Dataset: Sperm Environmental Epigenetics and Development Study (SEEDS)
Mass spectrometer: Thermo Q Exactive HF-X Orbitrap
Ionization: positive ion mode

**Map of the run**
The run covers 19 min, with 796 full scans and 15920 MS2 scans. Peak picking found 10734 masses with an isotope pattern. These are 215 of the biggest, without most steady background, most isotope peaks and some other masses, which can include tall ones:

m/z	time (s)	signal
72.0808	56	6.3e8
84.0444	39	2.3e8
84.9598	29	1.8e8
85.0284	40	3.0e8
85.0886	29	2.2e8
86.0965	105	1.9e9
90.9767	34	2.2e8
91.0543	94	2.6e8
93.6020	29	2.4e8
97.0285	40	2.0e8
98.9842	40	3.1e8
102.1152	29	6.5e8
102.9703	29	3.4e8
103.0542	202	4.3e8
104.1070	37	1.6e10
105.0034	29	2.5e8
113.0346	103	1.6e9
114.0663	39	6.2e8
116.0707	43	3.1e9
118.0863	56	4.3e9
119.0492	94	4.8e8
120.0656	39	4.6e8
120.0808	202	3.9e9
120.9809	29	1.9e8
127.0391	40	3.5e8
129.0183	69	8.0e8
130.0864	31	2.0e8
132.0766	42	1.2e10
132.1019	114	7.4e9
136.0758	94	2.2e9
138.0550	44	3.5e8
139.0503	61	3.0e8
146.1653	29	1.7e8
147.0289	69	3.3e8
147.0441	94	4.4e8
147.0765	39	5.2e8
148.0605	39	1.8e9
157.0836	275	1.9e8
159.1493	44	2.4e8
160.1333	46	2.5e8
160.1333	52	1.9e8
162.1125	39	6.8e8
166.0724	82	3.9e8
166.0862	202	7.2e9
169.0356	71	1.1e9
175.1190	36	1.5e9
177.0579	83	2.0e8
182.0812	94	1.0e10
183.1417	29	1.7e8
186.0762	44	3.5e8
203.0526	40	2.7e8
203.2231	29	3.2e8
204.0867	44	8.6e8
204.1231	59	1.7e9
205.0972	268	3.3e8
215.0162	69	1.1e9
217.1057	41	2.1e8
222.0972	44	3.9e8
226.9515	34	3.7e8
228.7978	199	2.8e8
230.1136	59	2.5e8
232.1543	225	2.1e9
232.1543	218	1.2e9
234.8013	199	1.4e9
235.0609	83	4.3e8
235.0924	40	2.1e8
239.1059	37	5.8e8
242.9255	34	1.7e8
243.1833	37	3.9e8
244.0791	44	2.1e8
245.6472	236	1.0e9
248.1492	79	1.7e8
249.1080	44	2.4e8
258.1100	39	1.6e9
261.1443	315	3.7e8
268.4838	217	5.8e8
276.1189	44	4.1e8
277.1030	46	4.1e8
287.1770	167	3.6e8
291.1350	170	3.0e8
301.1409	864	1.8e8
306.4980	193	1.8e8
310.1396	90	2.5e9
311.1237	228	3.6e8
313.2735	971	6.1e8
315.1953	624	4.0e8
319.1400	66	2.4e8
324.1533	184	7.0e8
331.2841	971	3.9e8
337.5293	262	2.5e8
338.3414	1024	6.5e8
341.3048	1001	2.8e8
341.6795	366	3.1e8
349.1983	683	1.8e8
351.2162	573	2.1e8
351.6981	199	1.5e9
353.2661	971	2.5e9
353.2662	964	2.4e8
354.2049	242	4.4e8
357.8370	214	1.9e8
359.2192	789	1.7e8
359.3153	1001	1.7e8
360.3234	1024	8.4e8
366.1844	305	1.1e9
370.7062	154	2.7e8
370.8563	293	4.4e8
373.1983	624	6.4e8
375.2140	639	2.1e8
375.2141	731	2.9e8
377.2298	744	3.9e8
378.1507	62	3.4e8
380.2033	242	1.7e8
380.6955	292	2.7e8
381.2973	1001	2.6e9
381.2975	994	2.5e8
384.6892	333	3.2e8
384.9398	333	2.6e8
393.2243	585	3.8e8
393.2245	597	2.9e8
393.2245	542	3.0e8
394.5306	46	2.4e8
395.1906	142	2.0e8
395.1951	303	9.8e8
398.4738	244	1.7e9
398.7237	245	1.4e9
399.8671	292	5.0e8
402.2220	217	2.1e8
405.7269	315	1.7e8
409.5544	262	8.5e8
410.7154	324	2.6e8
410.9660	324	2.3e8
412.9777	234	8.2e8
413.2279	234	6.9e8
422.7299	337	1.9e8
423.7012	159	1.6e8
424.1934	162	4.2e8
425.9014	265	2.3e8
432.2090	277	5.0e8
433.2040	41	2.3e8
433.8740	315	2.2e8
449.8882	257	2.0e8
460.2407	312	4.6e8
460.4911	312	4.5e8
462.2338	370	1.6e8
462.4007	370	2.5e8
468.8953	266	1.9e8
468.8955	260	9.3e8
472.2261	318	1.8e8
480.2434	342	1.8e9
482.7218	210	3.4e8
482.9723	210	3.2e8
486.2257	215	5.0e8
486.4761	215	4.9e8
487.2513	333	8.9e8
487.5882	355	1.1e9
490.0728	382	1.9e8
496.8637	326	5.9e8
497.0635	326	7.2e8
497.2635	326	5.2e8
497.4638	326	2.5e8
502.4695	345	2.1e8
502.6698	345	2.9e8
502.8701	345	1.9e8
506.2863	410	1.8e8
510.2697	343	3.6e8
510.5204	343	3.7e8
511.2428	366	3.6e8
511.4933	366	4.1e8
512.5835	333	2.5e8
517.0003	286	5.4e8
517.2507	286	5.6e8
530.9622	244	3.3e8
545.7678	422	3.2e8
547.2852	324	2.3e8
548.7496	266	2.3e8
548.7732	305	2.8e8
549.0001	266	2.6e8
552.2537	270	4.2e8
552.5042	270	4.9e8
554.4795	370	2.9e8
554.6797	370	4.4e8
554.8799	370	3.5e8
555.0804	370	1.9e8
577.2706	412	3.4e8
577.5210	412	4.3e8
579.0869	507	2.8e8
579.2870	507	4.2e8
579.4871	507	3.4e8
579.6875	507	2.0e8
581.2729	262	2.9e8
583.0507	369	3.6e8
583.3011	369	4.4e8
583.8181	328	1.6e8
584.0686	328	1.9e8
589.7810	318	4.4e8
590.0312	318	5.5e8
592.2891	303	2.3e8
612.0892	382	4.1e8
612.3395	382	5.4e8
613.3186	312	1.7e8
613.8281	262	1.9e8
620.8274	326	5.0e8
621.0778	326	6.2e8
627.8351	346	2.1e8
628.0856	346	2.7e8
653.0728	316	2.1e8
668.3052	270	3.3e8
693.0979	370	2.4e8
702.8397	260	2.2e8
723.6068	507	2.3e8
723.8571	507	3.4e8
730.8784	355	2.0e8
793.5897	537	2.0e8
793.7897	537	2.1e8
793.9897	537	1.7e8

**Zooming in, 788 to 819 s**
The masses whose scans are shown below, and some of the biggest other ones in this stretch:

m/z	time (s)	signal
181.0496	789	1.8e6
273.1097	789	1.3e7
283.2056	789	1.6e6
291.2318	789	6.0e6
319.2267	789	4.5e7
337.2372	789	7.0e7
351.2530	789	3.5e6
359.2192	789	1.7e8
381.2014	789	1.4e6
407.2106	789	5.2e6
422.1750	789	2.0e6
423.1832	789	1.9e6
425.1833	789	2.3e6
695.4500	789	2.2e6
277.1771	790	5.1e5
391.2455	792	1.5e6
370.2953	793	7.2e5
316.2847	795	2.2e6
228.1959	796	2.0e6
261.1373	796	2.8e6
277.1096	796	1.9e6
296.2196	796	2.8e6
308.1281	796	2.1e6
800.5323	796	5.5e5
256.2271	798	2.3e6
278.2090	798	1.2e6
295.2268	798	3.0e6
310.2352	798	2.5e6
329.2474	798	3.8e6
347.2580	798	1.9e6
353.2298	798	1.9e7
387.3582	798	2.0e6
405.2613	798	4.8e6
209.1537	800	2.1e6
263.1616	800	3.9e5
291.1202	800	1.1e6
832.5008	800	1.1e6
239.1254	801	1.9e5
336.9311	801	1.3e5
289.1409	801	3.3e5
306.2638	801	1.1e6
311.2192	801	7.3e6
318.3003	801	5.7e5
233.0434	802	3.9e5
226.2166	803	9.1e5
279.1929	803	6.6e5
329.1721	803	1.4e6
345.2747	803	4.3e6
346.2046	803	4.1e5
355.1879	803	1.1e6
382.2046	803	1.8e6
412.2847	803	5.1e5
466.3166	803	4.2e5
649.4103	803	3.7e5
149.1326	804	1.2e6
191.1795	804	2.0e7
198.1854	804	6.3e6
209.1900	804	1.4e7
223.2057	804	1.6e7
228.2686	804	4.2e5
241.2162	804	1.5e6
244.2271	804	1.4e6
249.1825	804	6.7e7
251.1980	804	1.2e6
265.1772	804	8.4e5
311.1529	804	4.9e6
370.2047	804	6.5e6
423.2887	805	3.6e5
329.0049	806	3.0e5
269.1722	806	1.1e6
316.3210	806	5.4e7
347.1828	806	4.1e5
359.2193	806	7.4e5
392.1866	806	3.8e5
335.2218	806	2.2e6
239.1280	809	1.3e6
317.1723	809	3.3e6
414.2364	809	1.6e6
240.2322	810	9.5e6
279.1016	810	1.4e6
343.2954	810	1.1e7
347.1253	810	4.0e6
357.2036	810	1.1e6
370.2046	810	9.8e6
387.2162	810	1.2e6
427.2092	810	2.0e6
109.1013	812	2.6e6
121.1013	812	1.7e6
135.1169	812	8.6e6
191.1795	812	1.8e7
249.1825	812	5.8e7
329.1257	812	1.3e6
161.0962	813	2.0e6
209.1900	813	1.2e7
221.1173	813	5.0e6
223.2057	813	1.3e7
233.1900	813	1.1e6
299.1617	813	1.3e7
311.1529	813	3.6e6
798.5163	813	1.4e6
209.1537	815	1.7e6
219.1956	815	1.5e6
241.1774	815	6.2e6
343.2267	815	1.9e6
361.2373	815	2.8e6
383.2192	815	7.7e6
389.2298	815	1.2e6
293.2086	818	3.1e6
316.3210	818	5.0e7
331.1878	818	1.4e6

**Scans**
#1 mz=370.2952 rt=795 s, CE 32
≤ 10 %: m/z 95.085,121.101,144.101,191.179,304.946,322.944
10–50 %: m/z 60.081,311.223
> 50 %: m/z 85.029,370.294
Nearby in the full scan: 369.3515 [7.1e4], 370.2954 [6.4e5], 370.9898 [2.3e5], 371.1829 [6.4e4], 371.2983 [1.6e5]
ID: acylcarnitine; CAR 14:1; C21H39NO4; [M+H]+.
Peak assignments:
- 60.081 C3H10N+
- 85.029 C4H5O2+
- 311.223 C18H31O4+ loss of C3H9N
- 370.294 C21H40NO4+ (precursor)

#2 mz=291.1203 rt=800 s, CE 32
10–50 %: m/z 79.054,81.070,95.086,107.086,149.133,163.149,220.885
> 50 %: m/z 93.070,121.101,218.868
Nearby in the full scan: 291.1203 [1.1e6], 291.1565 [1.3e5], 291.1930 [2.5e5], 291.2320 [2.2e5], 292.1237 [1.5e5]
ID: Fragments with one fitting formula: 149.133 C11H17+, 121.101 C9H13+, 107.086 C8H11+, 95.086 C7H11+, 93.070 C7H9+, 81.070 C6H9+, 79.054 C6H7+. No confident formula. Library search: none.

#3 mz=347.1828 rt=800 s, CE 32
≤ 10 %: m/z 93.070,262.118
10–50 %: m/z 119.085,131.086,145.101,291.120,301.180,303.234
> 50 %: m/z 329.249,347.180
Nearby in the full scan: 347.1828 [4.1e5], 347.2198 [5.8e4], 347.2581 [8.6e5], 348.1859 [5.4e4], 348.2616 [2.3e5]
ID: Fragments with one fitting formula: 145.101 C11H13+, 119.085 C9H11+, 93.070 C7H9+. No confident formula. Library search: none. The spectrum may be mixed.

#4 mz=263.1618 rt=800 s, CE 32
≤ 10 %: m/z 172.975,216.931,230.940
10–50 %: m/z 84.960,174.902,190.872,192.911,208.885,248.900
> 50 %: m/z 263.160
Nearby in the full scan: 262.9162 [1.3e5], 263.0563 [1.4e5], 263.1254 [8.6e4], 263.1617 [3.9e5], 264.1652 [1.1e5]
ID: Reads as inorganic or metal-containing ion. Estimated probability 0.80. The spectrum may be mixed.

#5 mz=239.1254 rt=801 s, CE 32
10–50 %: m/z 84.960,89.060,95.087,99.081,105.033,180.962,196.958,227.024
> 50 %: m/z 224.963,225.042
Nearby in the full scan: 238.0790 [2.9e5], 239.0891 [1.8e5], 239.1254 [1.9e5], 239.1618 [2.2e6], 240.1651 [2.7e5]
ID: Reads as metal adduct ion. Estimated probability 0.93. The spectrum may be mixed.

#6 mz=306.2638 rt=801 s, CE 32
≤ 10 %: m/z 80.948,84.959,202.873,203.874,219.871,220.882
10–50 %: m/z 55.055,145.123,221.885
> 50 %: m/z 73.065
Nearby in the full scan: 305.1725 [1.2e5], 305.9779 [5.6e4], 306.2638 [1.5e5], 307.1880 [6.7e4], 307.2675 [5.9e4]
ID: Best ion formula, uncertain: C16H36NO4+. This ion alone may not settle the call. Estimated probability 0.80.
Peak assignments:
- 55.055 C4H7+
- 73.065 C4H9O+
- 145.123 C8H17O2+

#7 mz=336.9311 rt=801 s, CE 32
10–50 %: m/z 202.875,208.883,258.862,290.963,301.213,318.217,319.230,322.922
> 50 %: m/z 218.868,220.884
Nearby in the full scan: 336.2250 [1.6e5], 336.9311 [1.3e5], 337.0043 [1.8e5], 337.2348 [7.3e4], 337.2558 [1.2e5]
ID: Reads as inorganic or metal-containing ion. Estimated probability 0.80. The spectrum may be mixed.

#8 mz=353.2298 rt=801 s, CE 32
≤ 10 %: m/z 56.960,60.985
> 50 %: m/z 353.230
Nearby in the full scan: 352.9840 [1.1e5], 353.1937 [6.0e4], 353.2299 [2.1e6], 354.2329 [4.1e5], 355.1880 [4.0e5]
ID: Best ion formula, uncertain: C18H34NaO5+. A better scan would help confirm this.

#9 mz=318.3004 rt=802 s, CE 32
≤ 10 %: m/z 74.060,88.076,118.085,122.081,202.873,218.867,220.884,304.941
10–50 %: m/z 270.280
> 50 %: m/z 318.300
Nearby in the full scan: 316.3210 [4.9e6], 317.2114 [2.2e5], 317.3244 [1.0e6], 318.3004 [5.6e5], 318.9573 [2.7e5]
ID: Ion C18H40NO3+, likely [M+H]+ of C18H39NO3; structure open. Estimated probability 0.80. Class: Organonitrogen compounds.
Peak assignments:
- 74.060 C3H8NO+
- 88.076 C4H10NO+
- 122.081 C4H12NO3+
- 270.280 C17H36NO+ loss of CH4O2
- 318.300 C18H40NO3+ (precursor)
Candidates for C18H39NO3 [M+H]+, with the chance of each:
- N,N-bis(2-hydroxyethyl)tetradecan-1-amine oxide, CCCCCCCCCCCCCC[N+]([O-])(CCO)CCO: 0.43
- none of these: 0.57

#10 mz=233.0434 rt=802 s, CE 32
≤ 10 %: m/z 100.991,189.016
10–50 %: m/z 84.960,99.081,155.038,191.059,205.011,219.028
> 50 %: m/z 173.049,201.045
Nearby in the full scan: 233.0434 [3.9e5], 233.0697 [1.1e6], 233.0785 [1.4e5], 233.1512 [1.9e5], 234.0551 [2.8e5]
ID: No confident formula. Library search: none. The spectrum may be mixed.

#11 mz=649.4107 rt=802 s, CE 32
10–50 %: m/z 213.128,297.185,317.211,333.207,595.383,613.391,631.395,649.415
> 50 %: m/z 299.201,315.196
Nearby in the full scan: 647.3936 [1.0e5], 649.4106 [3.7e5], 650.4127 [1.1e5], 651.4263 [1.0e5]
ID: Best ion formula, uncertain: C40H57O7+. A better scan would help confirm this. Estimated probability 0.68.
Peak assignments:
- 213.128 C15H17O+
- 297.185 C20H25O2+
- 299.201 C20H27O2+
- 315.196 C20H27O3+
- 317.211 C20H29O3+
- 333.207 C20H29O4+
- 613.391 C40H53O5+ loss of 2 H2O
- 649.415 C40H57O7+ (precursor)

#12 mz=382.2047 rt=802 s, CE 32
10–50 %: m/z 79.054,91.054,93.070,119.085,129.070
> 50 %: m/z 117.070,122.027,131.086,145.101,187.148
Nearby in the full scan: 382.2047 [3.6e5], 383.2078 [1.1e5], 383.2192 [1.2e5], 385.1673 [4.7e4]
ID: Ion C20H32NO4S+, likely [M+H]+ of C20H31NO4S; structure open. Estimated probability 0.78.
Peak assignments:
- 79.054 C6H7+
- 91.054 C7H7+
- 93.070 C7H9+
- 117.070 C9H9+
- 119.085 C9H11+
- 122.027 C3H8NO2S+
- 129.070 C10H9+
- 131.086 C10H11+
- 145.101 C11H13+
- 187.148 C14H19+

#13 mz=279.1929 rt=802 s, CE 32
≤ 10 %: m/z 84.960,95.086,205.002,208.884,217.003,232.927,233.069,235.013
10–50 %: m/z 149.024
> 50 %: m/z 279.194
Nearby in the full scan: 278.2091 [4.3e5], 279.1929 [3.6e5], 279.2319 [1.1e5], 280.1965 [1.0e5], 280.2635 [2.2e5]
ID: Best ion formula, uncertain: C15H28NaO3+. This ion alone may not settle the call. The spectrum may be mixed.

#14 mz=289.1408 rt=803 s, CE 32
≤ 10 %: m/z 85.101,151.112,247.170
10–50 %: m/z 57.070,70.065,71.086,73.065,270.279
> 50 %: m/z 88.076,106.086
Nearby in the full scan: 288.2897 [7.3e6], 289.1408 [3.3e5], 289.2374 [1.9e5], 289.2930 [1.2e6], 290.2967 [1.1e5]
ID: Fragments with one fitting formula: 151.112 C10H15O+, 106.086 C4H12NO2+, 88.076 C4H10NO+, 85.101 C6H13+, 73.065 C4H9O+, 71.086 C5H11+, 70.065 C4H8N+, 57.070 C4H9+. Possible markers: 70.065 (proline immonium). No confident formula. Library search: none. The spectrum may be mixed.

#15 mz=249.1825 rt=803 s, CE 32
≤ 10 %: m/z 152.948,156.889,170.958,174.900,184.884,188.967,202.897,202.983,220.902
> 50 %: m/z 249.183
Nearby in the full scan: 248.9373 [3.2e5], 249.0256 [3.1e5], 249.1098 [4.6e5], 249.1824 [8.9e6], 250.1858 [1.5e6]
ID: Reads as inorganic or metal-containing ion. Estimated probability 0.80.

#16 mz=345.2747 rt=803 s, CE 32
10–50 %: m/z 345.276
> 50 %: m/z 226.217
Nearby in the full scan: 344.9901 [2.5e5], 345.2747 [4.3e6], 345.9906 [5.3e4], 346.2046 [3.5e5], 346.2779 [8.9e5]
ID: The ion is C18H37N2O4+. A better scan would help confirm this. Estimated probability 0.94.
Peak assignments:
- 226.217 C14H28NO+
- 345.276 C18H37N2O4+ (precursor)
Candidates for C18H36N2O4 [M+H]+, with the chance of each:
- CCCCCCCCCCCC(=O)NCCN(CCO)CC(=O)O: 0.13
- none of these: 0.87

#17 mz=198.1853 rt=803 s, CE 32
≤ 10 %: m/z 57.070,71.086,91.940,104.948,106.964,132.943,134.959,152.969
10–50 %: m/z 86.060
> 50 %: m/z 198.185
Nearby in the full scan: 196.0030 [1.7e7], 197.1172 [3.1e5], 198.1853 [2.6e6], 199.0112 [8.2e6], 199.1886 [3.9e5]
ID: Ion C12H24NO+, likely [M+H]+ of C12H23NO; structure open.

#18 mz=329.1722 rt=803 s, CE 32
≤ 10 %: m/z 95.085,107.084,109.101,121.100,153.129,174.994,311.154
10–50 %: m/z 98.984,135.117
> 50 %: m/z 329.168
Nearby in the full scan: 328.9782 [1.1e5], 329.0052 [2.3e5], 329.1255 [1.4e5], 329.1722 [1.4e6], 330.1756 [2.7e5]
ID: Fragments with one fitting formula: 135.117 C10H15+, 109.101 C8H13+, 95.085 C7H11+. Candidate ion formulas, none certain: C13H30O7P+ 0.37. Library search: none.

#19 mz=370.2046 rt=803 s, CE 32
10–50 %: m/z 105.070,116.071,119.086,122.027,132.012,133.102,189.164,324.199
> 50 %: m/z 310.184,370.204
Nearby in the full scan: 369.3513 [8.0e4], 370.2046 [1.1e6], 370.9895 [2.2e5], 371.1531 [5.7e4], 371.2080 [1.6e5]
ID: Ion C19H32NO4S+, likely [M+H]+ of C19H31NO4S; structure open. Estimated probability 0.93. Class: Carboxylic acids and derivatives.
Peak assignments:
- 105.070 C8H9+
- 116.071 C5H10NO2+
- 119.086 C9H11+
- 122.027 C3H8NO2S+
- 132.012 C4H6NO2S+
- 133.102 C10H13+
- 189.164 C14H21+
- 310.184 C17H28NO2S+ loss of C2H4O2
- 324.199 C18H30NO2S+ loss of CH2O2
- 370.204 C19H32NO4S+ (precursor)

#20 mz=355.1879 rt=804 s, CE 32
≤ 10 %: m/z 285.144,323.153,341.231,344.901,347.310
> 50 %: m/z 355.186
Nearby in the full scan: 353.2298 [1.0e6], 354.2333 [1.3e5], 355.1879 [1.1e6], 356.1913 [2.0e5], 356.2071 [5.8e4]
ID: Best ion formula, uncertain: C20H28NaO4+.

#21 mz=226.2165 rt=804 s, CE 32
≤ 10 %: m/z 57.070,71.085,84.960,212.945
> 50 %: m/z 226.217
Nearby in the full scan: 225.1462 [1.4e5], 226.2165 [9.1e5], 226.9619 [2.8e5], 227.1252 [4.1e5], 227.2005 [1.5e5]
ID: Comes out with scan 16, which has this ion among its fragments, so it may be a piece broken off in the ion source. Going by this scan only: Best ion formula, uncertain: C14H28NO+.

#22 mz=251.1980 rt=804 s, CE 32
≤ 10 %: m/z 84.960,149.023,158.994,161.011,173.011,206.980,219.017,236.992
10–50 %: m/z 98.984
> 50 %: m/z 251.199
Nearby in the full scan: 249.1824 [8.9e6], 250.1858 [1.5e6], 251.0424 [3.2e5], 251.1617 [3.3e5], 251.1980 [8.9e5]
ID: No confident formula. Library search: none. The spectrum may be mixed.

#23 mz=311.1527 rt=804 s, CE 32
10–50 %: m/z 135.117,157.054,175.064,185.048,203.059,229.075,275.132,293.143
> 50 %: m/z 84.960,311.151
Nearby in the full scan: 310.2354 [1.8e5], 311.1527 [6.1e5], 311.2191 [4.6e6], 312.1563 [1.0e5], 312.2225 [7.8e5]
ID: Fragments with one fitting formula: 135.117 C10H15+. No confident formula. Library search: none. The spectrum may be mixed.

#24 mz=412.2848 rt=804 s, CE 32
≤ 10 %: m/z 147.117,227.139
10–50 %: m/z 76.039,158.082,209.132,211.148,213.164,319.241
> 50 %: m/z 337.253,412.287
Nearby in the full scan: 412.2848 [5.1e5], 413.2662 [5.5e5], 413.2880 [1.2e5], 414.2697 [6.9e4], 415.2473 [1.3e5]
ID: Ion C26H38NO3+, likely [M+H-2H2O]+ of C26H41NO5; structure open. Estimated probability 0.90.
Peak assignments:
- 76.039 C2H6NO2+
- 147.117 C11H15+
- 158.082 C7H12NO3+
- 209.132 C16H17+
- 211.148 C16H19+
- 213.164 C16H21+
- 337.253 C24H33O+ loss of C2H5NO2
- 412.287 C26H38NO3+ (precursor)

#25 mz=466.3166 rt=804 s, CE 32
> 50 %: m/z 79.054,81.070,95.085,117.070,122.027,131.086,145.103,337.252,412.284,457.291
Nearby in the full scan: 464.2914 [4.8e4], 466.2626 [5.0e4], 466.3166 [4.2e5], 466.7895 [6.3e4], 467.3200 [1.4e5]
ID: Best ion formula, uncertain: C26H44NO6+. Estimated probability 0.80.
Peak assignments:
- 79.054 C6H7+
- 81.070 C6H9+
- 95.085 C7H11+
- 117.070 C9H9+
- 131.086 C10H11+
- 337.252 C24H33O+
- 412.284 C26H38NO3+ loss of 3 H2O
Candidates for C26H43NO6 [M+H]+, with the chance of each:
- glycocholic acid, CC(CCC(=O)NCC(=O)O)C1CCC2C3C(O)CC4CC(O)CCC4(C)C3CC(O)C12C: 0.07
- CC(CCC(=O)NCC(=O)O)C1CCC2C3CCC4CC(O)CC(O)C4(C)C3CC(O)C12C (in silico): 0.03
- none of these: 0.90

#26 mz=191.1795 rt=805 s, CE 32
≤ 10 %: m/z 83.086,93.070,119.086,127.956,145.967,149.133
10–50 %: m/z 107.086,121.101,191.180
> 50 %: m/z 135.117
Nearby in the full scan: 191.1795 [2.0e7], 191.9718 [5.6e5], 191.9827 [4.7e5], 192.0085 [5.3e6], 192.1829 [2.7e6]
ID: The ion is C14H23+. Estimated probability 1.00.
Peak assignments:
- 83.086 C6H11+
- 107.086 C8H11+ loss of C6H12
- 119.086 C9H11+ loss of C5H12
- 121.101 C9H13+ loss of C5H10
- 135.117 C10H15+ loss of C4H8
- 149.133 C11H17+ loss of C3H6
- 191.180 C14H23+ (precursor)

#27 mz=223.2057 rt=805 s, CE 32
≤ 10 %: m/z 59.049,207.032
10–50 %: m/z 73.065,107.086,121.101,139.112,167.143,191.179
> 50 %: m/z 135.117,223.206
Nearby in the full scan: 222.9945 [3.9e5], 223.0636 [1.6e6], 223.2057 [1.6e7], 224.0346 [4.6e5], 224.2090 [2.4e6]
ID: The ion is C15H27O+. Estimated probability 1.00.
Peak assignments:
- 59.049 C3H7O+
- 73.065 C4H9O+
- 107.086 C8H11+
- 121.101 C9H13+
- 135.117 C10H15+ loss of C5H12O
- 139.112 C9H15O+ loss of C6H12
- 167.143 C11H19O+ loss of C4H8
- 191.179 C14H23+ loss of CH4O
- 223.206 C15H27O+ (precursor)

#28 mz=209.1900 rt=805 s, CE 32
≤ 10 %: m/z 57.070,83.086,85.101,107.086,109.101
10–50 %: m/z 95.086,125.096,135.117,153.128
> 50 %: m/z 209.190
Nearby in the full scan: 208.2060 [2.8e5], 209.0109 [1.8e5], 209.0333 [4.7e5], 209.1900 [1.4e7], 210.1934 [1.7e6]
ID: The ion is C14H25O+. Estimated probability 1.00.
Peak assignments:
- 57.070 C4H9+
- 83.086 C6H11+
- 85.101 C6H13+
- 95.086 C7H11+
- 107.086 C8H11+
- 109.101 C8H13+
- 125.096 C8H13O+ loss of C6H12
- 135.117 C10H15+ loss of C4H10O
- 153.128 C10H17O+ loss of C4H8
- 209.190 C14H25O+ (precursor)

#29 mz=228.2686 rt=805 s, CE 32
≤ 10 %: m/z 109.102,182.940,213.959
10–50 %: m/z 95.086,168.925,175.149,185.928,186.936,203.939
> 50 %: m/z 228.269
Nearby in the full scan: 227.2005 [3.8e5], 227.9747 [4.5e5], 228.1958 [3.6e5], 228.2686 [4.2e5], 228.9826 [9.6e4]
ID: Best ion formula, uncertain: C15H34N+. This spectrum alone may not be enough to confirm it. Some main peaks are unassigned, so the spectrum may be mixed. The spectrum may be mixed.

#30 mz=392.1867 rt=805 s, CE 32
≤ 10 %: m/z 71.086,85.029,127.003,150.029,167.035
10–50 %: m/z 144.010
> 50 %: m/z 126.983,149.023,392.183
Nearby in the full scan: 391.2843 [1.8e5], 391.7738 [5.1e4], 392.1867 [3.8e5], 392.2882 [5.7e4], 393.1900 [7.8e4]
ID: Comes out with scan 19, and together they fit one molecule, C19H31NO4S, as [M+H]+ there and [M+Na]+ here. Without that clue: Fragments with one fitting formula: 127.003 C5H3O4+, 85.029 C4H5O2+, 71.086 C5H11+. Candidate ion formulas, none certain: C19H31NNaO4S+ 0.15. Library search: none.

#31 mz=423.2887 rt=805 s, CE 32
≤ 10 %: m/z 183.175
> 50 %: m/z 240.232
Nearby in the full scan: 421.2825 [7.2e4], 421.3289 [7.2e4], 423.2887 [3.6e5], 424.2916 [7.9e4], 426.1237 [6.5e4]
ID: Likely CCCCCCCCCCCC(=O)NCCC[N+](C)(C)CC(O)CS(=O)(=O)[O-] or a close isomer (C20H42N2O5S, [M+H]+). Estimated probability 0.77. Class: Fatty Acyls.
Peak assignments:
- 240.232 C15H30NO+

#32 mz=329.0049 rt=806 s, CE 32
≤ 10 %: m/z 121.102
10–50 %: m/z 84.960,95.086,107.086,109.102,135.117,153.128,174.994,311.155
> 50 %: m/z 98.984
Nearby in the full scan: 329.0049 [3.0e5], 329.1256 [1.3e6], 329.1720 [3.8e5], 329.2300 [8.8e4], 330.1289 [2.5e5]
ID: Best ion formula, uncertain: C9H19Cl3O4P+. The selected precursor is its M+2 isotope peak. The spectrum may be mixed.

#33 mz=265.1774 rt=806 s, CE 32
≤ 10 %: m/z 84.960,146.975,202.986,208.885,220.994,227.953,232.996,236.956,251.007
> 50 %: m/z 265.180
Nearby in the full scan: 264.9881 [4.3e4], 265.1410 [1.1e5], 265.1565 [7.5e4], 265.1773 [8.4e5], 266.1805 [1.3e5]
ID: No confident formula. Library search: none.

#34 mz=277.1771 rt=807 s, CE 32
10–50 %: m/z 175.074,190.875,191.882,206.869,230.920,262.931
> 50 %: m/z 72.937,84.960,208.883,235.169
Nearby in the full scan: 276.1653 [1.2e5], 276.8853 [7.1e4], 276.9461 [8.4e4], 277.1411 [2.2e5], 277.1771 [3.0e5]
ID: No confident formula. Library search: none. The spectrum may be mixed.

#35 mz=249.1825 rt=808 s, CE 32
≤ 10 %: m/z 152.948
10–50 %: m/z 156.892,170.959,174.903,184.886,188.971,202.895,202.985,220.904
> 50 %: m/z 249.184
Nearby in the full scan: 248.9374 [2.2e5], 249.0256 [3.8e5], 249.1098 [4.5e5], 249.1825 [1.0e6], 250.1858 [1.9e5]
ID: Reads as inorganic or metal-containing ion. Estimated probability 0.80. The spectrum may be mixed.

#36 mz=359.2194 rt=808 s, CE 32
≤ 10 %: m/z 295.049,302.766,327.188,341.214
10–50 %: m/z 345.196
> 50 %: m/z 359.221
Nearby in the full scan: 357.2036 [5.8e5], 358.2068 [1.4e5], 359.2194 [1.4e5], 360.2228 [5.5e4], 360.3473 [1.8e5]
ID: Best ion formula, uncertain: C20H32NaO4+. A better scan would help confirm this.

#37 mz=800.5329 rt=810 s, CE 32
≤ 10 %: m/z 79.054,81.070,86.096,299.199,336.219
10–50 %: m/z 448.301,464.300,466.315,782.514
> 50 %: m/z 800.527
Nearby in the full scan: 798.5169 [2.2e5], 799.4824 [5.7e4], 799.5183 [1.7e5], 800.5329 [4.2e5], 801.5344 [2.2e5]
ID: Fragments with one fitting formula: 86.096 C5H12N+, 81.070 C6H9+, 79.054 C6H7+. No confident formula. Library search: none.

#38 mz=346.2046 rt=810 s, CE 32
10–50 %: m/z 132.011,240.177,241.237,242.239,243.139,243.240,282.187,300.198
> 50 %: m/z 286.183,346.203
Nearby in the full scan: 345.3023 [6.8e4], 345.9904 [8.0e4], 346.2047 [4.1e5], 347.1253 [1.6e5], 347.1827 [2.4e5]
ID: The ion is C17H32NO4S+. A better scan would help confirm this.

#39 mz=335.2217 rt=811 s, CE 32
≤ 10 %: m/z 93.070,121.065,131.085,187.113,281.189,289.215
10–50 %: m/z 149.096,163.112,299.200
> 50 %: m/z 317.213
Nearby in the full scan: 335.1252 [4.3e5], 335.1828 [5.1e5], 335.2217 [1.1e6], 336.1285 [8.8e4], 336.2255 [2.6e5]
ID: Neutral losses: 2 H2O to 299.200. Fragments with one fitting formula: 163.112 C11H15O+, 149.096 C10H13O+, 131.085 C10H11+, 121.065 C8H9O+, 93.070 C7H9+. No confident formula. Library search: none.

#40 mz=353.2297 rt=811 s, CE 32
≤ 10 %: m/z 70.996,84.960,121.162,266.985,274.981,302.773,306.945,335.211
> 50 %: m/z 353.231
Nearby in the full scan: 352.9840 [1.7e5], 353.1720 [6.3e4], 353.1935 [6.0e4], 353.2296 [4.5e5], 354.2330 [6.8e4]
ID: Best ion formula, uncertain: C18H34NaO5+. A better scan would help confirm this.

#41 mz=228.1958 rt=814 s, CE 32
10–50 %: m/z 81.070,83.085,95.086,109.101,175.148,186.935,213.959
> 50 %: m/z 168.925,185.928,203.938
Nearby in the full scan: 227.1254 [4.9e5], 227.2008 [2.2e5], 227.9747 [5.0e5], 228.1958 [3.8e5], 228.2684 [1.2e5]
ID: Best ion formula, uncertain: C13H26NO2+. This spectrum alone may not be enough to confirm it. Some main peaks are unassigned, so the spectrum may be mixed. The spectrum may be mixed.

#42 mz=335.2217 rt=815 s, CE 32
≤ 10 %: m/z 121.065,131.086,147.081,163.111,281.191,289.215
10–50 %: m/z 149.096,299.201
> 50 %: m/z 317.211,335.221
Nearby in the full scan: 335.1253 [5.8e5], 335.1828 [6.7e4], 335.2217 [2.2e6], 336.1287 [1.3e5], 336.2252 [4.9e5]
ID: The ion is C20H31O4+. Estimated probability 1.00.
Peak assignments:
- 121.065 C8H9O+
- 131.086 C10H11+
- 147.081 C10H11O+
- 149.096 C10H13O+
- 163.111 C11H15O+
- 281.191 C20H25O+ loss of 3 H2O
- 299.201 C20H27O2+ loss of 2 H2O
- 317.211 C20H29O3+ loss of H2O
- 335.221 C20H31O4+ (precursor)

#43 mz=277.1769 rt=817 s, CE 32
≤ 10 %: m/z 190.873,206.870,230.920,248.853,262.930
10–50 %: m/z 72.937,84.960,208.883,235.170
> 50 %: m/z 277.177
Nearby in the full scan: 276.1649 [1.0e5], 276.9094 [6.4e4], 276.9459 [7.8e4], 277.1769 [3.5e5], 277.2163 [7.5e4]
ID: Reads as inorganic or metal-containing ion. Estimated probability 0.80.

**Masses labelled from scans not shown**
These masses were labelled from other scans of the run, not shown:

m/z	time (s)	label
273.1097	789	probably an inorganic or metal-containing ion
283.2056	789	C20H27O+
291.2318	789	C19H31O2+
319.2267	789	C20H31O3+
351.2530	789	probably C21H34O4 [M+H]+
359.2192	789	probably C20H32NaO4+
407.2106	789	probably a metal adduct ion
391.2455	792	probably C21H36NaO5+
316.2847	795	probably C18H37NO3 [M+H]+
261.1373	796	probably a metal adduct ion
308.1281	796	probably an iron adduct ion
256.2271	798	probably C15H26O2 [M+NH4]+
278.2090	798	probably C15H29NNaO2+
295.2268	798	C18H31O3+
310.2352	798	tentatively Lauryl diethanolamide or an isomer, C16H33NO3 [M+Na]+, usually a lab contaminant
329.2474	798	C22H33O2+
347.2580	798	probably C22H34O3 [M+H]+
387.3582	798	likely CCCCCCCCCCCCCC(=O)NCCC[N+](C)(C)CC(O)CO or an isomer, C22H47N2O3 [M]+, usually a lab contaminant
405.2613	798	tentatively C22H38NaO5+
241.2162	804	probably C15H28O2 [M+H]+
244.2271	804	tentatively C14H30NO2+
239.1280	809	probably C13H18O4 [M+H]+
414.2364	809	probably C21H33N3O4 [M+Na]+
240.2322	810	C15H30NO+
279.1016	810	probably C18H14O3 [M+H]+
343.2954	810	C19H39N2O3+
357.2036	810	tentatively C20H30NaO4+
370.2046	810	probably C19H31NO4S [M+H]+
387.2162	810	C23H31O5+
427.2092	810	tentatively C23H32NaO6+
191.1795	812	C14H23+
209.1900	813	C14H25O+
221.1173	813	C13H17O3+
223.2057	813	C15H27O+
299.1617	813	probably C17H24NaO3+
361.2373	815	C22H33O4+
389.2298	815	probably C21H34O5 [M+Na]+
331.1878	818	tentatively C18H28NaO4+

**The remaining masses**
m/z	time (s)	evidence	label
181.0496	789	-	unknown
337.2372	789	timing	probably [M+H]+ of the molecule that gives 359.2192 (C20H32O4)
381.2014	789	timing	probably [M+2Na-H]+ of the molecule that gives 359.2192 (C20H32O4)
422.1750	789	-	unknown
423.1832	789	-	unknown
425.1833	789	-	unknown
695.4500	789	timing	probably [2M+Na]+ of the molecule that gives 359.2192 (C20H32O4)
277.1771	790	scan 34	unknown
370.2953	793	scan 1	CAR 14:1, C21H39NO4 [M+H]+
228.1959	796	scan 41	tentatively C13H26NO2+ (the spectrum may be mixed)
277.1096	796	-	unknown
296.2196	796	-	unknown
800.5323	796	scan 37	unknown
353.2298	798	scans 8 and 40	tentatively C18H34NaO5+
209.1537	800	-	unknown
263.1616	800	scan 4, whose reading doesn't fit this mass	unknown
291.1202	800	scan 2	unknown
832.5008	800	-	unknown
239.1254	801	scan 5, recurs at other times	probably a metal adduct ion (perhaps background, or a peak's tail)
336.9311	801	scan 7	probably an inorganic or metal-containing ion
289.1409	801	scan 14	unknown
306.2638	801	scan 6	tentatively C16H36NO4+
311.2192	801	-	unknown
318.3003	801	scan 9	probably C18H39NO3 [M+H]+
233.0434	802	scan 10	unknown
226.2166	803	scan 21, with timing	C14H28NO+, probably an in-source fragment of the molecule that gives 345.2747 (C18H37N2O4+)
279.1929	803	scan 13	tentatively C15H28NaO3+ (the spectrum may be mixed)
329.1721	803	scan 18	unknown
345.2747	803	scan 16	probably C18H37N2O4+
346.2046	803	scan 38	probably C17H32NO4S+
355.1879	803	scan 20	tentatively C20H28NaO4+
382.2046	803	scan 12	probably C20H31NO4S [M+H]+
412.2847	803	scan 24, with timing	C26H38NO3+, probably an in-source fragment of the molecule that gives 466.3166 (tentatively C26H44NO6+)
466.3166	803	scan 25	tentatively C26H44NO6+
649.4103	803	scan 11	tentatively C40H57O7+
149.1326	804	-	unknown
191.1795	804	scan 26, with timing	probably [M+H-2H2O]+ of the molecule that gives 244.2271 (tentatively C14H26O2)
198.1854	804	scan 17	probably C12H23NO [M+H]+
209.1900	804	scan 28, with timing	probably [M+H-H2O]+ of the molecule that gives 244.2271 (tentatively C14H26O2)
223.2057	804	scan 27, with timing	probably [M+H-H2O]+ of the molecule that gives 241.2162 (C15H28O2)
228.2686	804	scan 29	tentatively C15H34N+ (the spectrum may be mixed)
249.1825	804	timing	probably [M+Na]+ of the molecule that gives 244.2271 (tentatively C14H26O2)
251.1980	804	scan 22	unknown
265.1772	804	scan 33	unknown
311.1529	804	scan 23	unknown
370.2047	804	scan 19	probably C19H31NO4S [M+H]+
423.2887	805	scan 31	likely CCCCCCCCCCCC(=O)NCCC[N+](C)(C)CC(O)CS(=O)(=O)[O-] or an isomer, C20H42N2O5S [M+H]+, usually a lab contaminant
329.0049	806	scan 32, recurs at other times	perhaps an isotope peak of C9H19Cl3O4P+ (perhaps background, or a peak's tail)
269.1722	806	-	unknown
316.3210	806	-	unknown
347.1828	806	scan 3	unknown
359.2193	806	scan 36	tentatively C20H32NaO4+
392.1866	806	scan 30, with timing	probably [M+Na]+ of the molecule that gives 370.2047 (C19H31NO4S)
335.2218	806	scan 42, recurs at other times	C20H31O4+ (perhaps background, or a peak's tail)
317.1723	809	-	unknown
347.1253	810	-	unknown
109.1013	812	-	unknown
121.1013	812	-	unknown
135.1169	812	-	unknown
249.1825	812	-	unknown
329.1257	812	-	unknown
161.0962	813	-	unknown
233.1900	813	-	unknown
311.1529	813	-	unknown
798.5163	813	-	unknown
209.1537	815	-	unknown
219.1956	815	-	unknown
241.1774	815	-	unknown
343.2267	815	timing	probably [M+H-H2O]+ of the molecule that gives 361.2373 (C22H32O4)
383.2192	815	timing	probably [M+Na]+ of the molecule that gives 361.2373 (C22H32O4)
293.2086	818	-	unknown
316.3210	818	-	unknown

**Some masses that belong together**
- At 789 s, 4 masses probably come from one molecule, C20H32O4: 359.2192 [M+Na]+, 337.2372 [M+H]+, 381.2014 [M+2Na-H]+ and 695.4500 [2M+Na]+.
- At 804 s, 2 masses probably come from one molecule, C19H31NO4S: 370.2047 [M+H]+ and 392.1866 [M+Na]+.
- At 804 s, 2 masses probably come from one molecule, C15H28O2: 241.2162 [M+H]+ and 223.2057 [M+H-H2O]+.
- At 804 s, 4 masses probably come from one molecule, C14H26O2: 244.2271 [M+NH4]+, 249.1825 [M+Na]+, 209.1900 [M+H-H2O]+ and 191.1795 [M+H-2H2O]+.
- At 815 s, 3 masses probably come from one molecule, C22H32O4: 361.2373 [M+H]+, 383.2192 [M+Na]+ and 343.2267 [M+H-H2O]+.